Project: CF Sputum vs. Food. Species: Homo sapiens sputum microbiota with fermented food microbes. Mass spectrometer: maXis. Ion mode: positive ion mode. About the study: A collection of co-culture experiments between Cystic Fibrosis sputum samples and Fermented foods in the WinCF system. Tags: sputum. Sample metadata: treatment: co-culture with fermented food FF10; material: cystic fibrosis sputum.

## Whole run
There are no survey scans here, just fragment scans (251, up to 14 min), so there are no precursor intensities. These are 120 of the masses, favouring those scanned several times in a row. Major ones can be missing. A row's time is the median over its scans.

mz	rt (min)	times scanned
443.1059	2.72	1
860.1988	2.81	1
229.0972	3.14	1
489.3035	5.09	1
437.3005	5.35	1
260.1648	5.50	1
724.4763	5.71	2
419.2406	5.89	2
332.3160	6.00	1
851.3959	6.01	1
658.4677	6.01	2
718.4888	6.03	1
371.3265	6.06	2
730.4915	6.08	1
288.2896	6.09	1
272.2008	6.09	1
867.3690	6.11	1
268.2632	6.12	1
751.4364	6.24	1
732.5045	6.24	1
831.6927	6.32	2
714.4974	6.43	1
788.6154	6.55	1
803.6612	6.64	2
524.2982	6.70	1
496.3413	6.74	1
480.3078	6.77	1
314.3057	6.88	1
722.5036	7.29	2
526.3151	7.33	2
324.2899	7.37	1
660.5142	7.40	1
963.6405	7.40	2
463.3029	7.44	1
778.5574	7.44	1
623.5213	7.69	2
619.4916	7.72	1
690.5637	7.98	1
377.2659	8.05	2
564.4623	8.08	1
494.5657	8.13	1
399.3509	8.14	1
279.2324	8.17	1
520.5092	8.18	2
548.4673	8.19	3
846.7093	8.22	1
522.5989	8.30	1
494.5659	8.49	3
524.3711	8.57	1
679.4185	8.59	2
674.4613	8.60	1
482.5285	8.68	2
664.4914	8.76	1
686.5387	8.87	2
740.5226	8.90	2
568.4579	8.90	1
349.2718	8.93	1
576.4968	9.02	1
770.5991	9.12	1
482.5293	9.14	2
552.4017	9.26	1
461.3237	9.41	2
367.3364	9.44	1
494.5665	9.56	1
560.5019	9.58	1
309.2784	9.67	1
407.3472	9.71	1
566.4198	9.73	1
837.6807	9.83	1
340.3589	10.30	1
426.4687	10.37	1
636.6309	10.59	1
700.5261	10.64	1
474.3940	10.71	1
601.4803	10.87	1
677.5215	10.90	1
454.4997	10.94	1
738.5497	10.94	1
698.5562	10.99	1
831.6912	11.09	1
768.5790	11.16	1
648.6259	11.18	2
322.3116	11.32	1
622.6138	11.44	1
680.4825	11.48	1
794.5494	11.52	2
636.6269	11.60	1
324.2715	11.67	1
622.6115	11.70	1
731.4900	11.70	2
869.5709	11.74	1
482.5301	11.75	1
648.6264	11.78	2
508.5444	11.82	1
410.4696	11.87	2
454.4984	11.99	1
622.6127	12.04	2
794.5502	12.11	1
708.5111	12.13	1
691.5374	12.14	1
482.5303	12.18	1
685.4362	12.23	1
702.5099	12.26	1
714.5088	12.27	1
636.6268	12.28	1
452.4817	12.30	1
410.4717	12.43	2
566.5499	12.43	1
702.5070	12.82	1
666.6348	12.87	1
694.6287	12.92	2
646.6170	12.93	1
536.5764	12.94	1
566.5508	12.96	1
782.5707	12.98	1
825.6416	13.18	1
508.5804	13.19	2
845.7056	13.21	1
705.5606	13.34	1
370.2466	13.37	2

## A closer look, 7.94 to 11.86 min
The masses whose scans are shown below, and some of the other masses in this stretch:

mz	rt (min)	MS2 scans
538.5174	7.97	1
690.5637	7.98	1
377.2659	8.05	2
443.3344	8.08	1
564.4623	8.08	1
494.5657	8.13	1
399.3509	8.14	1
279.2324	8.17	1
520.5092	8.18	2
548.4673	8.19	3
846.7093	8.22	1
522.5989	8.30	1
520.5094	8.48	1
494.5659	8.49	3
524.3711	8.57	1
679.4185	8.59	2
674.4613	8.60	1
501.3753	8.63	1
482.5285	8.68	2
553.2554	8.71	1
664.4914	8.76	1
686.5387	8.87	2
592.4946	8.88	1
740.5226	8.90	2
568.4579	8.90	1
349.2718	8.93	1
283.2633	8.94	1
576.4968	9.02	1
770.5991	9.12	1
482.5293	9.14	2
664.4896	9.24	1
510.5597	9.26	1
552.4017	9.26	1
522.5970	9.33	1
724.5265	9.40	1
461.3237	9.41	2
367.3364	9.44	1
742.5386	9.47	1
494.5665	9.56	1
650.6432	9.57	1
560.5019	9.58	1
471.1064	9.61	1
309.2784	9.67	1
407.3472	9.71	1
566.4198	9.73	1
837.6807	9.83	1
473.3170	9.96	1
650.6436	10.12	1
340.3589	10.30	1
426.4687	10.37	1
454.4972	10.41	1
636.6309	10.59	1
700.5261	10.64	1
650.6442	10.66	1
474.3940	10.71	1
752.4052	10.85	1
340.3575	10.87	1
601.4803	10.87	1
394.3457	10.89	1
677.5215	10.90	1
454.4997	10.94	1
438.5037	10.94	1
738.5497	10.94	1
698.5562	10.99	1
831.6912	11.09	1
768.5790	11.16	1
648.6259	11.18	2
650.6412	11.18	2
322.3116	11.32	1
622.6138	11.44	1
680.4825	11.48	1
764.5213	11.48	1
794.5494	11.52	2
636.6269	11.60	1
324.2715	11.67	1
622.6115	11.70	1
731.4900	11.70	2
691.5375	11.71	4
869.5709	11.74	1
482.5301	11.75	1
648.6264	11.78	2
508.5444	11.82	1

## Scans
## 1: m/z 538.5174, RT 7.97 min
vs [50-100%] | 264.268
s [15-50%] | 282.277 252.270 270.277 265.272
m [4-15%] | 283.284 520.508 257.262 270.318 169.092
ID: Fragment formulas: 520.508 C34H66NO2+, 264.268 C18H34N+, 252.270 C17H34N+. ceramide; Cer 18:1;O2/16:0; C34H67NO3; [M+H]+.

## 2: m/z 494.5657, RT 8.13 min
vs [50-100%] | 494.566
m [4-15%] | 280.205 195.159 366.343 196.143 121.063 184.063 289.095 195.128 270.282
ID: Best ion formula, uncertain: C34H72N+. This scan alone may not settle the call.

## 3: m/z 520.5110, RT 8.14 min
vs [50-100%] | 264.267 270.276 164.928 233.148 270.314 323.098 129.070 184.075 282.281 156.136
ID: Cer 18:1;O2/16:0, C34H67NO3, [M+H-H2O]+; ceramide by its class-specific fragments.

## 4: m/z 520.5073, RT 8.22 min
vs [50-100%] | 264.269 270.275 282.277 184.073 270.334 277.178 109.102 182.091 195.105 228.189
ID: Fragments: 264.269 C18H34N+, 109.102 C8H13+. Lipid: Cer 18:1;O2/16:0 (C34H67NO3, [M+H-H2O]+).

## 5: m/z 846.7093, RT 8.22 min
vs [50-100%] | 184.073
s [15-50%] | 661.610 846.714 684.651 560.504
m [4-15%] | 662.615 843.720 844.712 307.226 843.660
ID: Best ion formula, uncertain: C48H98N2O7P+. The selected precursor is its M+1 isotope peak.

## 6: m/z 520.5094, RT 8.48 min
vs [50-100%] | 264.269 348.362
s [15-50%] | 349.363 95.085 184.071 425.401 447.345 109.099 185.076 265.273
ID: Fragment formulas: 348.362 C24H46N+, 264.269 C18H34N+, 95.085 C7H11+. Fragments are those of a ceramide. Mass fits Cer 18:1;O2/16:0, C34H67NO3, as [M+H-H2O]+.

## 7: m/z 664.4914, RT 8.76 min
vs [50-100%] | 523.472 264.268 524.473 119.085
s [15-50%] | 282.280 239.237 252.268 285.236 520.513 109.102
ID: Neutral losses: C2H8NO4P to 523.472. Assigned product ions: 523.472 C33H63O4+, 264.268 C18H34N+, 119.085 C9H11+. Best ion formula, uncertain: C35H71NO8P+.

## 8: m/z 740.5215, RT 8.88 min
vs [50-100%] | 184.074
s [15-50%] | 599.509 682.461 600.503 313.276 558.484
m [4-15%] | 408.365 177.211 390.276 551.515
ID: Assigned ions: 408.365 C29H46N+, 390.276 C20H41NO4P+. Best ion formula, uncertain: C41H75NO8P+.

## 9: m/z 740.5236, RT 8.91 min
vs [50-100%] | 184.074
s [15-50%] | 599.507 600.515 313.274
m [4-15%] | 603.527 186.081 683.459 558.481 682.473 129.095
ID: Assigned product ions: 600.515 C35H71NO4P+, 599.507 C39H67O4+, 313.274 C19H37O3+. The ion is C41H75NO8P+. Likely class: Glycerophospholipids.

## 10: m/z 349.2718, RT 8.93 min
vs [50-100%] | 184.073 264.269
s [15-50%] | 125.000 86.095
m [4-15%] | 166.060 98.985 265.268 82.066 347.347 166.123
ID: Fragments with one fitting formula: 82.066 C5H8N+. No formula scored well. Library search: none.

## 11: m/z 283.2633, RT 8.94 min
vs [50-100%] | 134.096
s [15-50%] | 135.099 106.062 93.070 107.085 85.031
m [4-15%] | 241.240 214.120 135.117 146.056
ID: Peaks explained: 107.085 C8H11+, 93.070 C7H9+. Best ion formula, uncertain: C18H35O2+. Much of the strong signal is not assigned to this ion.

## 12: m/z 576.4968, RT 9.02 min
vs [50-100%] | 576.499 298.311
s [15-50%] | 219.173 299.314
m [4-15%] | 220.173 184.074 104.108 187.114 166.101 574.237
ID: Best ion formula, uncertain: C36H66NO4+. This scan alone may not settle the call.

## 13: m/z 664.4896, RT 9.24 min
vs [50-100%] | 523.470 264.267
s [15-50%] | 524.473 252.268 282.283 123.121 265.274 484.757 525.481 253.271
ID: Neutral losses: C2H8NO4P to 523.470. Fragment formulas: 523.470 C33H63O4+, 252.268 C17H34N+. Best ion formula, uncertain: C35H71NO8P+.

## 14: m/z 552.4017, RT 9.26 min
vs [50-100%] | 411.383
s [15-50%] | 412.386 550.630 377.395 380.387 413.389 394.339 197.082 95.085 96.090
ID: Peaks explained: 411.383 C26H51O3+, 197.082 C10H13O4+, 95.085 C7H11+. [M+H]+ of LPE 23:0, C28H58NO7P (rule-based lipid annotation).

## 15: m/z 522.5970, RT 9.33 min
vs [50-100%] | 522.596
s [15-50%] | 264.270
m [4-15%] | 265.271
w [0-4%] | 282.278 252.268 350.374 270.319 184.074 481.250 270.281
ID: Best ion formula, uncertain: C36H76N+.

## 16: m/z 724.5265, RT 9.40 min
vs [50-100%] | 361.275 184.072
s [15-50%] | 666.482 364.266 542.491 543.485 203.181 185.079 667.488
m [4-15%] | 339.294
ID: Best ion formula, uncertain: C41H75NO7P+. This ion alone may not settle the call.

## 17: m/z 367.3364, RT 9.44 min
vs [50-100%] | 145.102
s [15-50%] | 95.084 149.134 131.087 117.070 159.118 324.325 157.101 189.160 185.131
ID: Fragment formulas: 157.101 C12H13+, 145.102 C11H13+, 131.087 C10H11+, 117.070 C9H9+. Best ion formula, uncertain: C27H43+. Much of the strong signal is not assigned to this ion.

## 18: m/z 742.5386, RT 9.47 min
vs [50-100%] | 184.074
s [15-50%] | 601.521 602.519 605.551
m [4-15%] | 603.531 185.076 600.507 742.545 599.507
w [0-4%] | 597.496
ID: Assigned ions: 605.551 C39H73O4+, 601.521 C39H69O4+, 599.507 C39H67O4+. The ion is C41H77NO8P+.

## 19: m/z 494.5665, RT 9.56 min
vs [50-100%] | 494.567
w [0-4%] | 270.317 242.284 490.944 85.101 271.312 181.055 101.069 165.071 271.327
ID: Fragment formulas: 270.317 C18H40N+, 242.284 C16H36N+, 85.101 C6H13+. Best ion formula, uncertain: C34H72N+.

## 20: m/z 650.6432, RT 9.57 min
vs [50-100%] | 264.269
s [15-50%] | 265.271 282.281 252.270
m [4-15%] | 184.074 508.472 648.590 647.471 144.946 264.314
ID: Fragment formulas: 508.472 C32H62NO3+, 282.281 C18H36NO+, 264.269 C18H34N+, 252.270 C17H34N+. [M+H]+ of Cer 18:1;O2/24:0, C42H83NO3 (rule-based lipid annotation).

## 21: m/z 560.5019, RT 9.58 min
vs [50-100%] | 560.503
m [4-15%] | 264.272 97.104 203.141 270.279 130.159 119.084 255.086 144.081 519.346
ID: The ion is C34H67NNaO3+. This ion alone may not settle the call.

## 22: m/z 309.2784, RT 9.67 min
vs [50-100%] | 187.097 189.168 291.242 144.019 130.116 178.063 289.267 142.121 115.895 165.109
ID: Best ion formula, uncertain: C20H37O2+. Much of the strong signal is not assigned to this ion.

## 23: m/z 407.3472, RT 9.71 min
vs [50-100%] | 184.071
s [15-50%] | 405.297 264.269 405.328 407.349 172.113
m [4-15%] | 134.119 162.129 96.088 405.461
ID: Fragments with one fitting formula: 172.113 C12H14N+, 134.119 C6H16NO2+. No formula scored well. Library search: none.

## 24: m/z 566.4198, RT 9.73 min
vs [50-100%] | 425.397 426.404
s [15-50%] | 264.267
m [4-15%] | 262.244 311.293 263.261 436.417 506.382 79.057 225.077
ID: [M+H]+ of LPE 24:0, C29H60NO7P (rule-based lipid annotation).

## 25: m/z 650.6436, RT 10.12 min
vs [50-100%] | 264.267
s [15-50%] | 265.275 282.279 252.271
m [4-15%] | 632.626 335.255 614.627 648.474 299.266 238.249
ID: Fragment formulas: 614.627 C42H80NO+, 282.279 C18H36NO+. [M+H]+ of Cer 18:1;O2/24:0, C42H83NO3 (rule-based lipid annotation).

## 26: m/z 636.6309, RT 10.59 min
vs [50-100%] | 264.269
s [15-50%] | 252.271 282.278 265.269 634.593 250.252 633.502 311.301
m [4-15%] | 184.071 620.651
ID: Fragments: 282.278 C18H36NO+, 264.269 C18H34N+. Level 3: Cer 18:1;O2/23:0 | C41H81NO3 | [M+H]+.

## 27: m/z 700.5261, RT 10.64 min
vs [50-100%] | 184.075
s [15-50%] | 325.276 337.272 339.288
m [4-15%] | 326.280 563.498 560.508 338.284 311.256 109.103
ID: The ion is best explained as C39H75NO7P+.

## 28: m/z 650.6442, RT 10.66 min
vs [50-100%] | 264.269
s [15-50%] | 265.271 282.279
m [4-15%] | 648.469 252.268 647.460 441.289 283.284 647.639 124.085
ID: Assigned product ions: 282.279 C18H36NO+, 264.269 C18H34N+. Fragments are those of a ceramide. Mass fits Cer 18:1;O2/24:0, C42H83NO3, as [M+H]+.

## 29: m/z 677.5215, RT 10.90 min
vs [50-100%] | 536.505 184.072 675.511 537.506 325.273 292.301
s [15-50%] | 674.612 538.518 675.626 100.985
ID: Neutral losses: C2H8NO4P to 536.505. Assigned ions: 536.505 C34H66NO3+, 325.273 C20H37O3+. Best ion formula, uncertain: C36H74N2O7P+.

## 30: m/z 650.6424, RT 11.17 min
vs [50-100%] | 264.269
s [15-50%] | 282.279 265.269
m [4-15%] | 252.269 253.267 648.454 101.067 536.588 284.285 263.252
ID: Assigned product ions: 282.279 C18H36NO+, 264.269 C18H34N+, 252.269 C17H34N+. [M+H]+ of Cer 18:1;O2/24:0, C42H83NO3 (rule-based lipid annotation).

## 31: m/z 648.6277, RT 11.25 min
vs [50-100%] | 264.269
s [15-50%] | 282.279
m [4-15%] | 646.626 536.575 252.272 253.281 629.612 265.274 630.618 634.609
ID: Fragments: 282.279 C18H36NO+, 264.269 C18H34N+. Fragments are those of a ceramide. Mass fits Cer 18:1;O2/24:1, C42H81NO3, as [M+H]+.

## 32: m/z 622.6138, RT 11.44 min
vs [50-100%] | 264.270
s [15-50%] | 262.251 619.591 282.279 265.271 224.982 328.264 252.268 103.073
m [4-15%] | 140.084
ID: Fragment formulas: 282.279 C18H36NO+, 264.270 C18H34N+, 252.268 C17H34N+. [M+H]+ of Cer 18:1;O2/22:0, C40H79NO3 (rule-based lipid annotation).

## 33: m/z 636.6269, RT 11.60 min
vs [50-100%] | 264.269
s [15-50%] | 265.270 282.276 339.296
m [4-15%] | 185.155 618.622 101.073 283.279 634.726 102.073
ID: Assigned ions: 618.622 C41H80NO2+, 264.269 C18H34N+. Ion C41H82NO3+, likely [M+H]+ of C41H81NO3; structure open.

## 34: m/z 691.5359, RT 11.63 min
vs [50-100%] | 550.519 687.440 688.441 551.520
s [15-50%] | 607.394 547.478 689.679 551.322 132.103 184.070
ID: Neutral losses: C2H8NO4P to 550.519. Fragments with one fitting formula: 132.103 C6H14NO2+. No formula scored well. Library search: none.

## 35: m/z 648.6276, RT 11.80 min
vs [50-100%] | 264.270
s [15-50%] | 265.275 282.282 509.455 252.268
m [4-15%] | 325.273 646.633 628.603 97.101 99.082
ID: Assigned product ions: 264.270 C18H34N+, 252.268 C17H34N+. Fragments are those of a ceramide. Mass fits Cer 18:1;O2/24:1, C42H81NO3, as [M+H]+.

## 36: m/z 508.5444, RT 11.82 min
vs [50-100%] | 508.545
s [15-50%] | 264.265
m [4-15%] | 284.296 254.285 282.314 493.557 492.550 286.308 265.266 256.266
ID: Best ion formula, uncertain: C34H70NO+. This scan alone may not settle the call.

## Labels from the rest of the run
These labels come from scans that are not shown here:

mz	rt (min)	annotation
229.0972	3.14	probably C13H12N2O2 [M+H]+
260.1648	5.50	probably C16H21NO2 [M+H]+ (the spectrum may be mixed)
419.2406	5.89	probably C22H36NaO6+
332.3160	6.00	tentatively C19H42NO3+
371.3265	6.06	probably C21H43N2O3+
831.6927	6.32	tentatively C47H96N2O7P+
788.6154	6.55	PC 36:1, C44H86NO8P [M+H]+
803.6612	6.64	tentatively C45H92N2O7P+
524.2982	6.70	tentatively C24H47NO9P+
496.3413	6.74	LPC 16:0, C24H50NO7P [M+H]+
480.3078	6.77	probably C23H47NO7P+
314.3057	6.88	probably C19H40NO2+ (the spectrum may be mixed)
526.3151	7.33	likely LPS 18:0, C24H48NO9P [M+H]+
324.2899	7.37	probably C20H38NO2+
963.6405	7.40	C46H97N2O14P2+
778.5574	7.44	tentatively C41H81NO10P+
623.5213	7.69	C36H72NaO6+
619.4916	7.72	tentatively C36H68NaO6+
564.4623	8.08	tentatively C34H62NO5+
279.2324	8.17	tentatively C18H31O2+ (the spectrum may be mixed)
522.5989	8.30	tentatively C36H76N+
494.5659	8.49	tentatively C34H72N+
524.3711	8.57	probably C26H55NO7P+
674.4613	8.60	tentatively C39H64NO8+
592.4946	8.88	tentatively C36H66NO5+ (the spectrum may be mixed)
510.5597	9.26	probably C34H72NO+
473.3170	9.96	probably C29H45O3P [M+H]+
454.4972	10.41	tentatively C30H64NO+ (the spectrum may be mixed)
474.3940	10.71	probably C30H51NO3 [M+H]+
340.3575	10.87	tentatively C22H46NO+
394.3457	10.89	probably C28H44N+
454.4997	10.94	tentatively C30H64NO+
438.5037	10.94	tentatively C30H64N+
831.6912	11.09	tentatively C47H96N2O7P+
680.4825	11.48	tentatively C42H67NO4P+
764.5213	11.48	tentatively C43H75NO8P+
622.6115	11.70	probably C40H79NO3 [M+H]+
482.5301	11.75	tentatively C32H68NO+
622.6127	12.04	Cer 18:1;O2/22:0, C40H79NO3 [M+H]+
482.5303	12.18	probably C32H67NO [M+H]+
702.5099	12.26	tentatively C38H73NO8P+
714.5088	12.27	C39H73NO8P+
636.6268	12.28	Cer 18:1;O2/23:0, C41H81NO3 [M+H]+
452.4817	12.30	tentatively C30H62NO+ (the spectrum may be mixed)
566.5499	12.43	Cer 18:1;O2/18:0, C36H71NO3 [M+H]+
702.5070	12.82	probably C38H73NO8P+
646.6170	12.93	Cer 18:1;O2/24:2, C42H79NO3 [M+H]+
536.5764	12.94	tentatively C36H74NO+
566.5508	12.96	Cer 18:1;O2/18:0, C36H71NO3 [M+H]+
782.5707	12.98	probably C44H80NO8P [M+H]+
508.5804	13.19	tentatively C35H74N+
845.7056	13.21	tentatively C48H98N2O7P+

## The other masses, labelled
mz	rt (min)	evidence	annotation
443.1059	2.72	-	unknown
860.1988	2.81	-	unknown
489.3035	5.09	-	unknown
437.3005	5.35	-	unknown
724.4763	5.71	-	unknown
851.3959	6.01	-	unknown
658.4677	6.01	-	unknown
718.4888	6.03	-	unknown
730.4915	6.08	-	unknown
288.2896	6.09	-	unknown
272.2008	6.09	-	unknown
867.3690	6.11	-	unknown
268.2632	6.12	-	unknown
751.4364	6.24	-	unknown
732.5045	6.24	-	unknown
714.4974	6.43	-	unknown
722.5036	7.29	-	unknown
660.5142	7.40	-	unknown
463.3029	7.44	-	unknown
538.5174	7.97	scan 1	Cer 18:1;O2/16:0, C34H67NO3 [M+H]+
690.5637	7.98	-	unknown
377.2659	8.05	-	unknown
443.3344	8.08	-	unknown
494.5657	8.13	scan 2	tentatively C34H72N+
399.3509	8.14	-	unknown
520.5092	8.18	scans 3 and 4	Cer 18:1;O2/16:0, C34H67NO3 [M+H-H2O]+
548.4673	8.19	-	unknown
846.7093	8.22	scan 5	perhaps an isotope peak of C48H98N2O7P+
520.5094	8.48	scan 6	Cer 18:1;O2/16:0, C34H67NO3 [M+H-H2O]+
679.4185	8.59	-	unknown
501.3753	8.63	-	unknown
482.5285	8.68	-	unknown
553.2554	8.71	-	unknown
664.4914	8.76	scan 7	tentatively C35H71NO8P+
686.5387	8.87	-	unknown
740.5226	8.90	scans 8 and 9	tentatively C41H75NO8P+
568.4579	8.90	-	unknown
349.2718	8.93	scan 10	unknown
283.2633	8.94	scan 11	tentatively C18H35O2+ (the spectrum may be mixed)
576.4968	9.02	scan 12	tentatively C36H66NO4+
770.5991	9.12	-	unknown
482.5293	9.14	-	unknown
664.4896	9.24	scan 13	tentatively C35H71NO8P+
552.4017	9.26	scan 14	LPE 23:0, C28H58NO7P [M+H]+
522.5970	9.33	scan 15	tentatively C36H76N+
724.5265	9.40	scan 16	tentatively C41H75NO7P+
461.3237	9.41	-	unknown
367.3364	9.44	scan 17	tentatively C27H43+ (the spectrum may be mixed)
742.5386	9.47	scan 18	C41H77NO8P+
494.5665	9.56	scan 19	tentatively C34H72N+
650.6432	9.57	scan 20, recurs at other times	Cer 18:1;O2/24:0, C42H83NO3 [M+H]+ (perhaps background, or a peak's tail)
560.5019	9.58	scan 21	probably C34H67NNaO3+
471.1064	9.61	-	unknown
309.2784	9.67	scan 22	tentatively C20H37O2+ (the spectrum may be mixed)
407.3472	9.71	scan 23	unknown
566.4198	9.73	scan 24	LPE 24:0, C29H60NO7P [M+H]+
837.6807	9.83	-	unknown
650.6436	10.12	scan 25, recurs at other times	Cer 18:1;O2/24:0, C42H83NO3 [M+H]+ (perhaps background, or a peak's tail)
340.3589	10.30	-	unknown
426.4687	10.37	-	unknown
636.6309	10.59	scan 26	Cer 18:1;O2/23:0, C41H81NO3 [M+H]+
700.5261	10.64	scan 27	C39H75NO7P+
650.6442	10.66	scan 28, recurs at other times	Cer 18:1;O2/24:0, C42H83NO3 [M+H]+ (perhaps background, or a peak's tail)
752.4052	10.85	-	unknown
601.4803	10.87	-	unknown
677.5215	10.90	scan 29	tentatively C36H74N2O7P+
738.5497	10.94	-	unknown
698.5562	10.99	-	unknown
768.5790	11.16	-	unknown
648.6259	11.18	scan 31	Cer 18:1;O2/24:1, C42H81NO3 [M+H]+
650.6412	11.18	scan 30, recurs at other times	Cer 18:1;O2/24:0, C42H83NO3 [M+H]+ (perhaps background, or a peak's tail)
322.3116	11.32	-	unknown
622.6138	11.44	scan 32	Cer 18:1;O2/22:0, C40H79NO3 [M+H]+
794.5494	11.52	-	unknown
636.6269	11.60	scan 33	probably C41H81NO3 [M+H]+
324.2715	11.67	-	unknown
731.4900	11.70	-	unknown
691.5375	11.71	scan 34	unknown
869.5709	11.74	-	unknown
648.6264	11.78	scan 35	Cer 18:1;O2/24:1, C42H81NO3 [M+H]+
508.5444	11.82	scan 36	tentatively C34H70NO+
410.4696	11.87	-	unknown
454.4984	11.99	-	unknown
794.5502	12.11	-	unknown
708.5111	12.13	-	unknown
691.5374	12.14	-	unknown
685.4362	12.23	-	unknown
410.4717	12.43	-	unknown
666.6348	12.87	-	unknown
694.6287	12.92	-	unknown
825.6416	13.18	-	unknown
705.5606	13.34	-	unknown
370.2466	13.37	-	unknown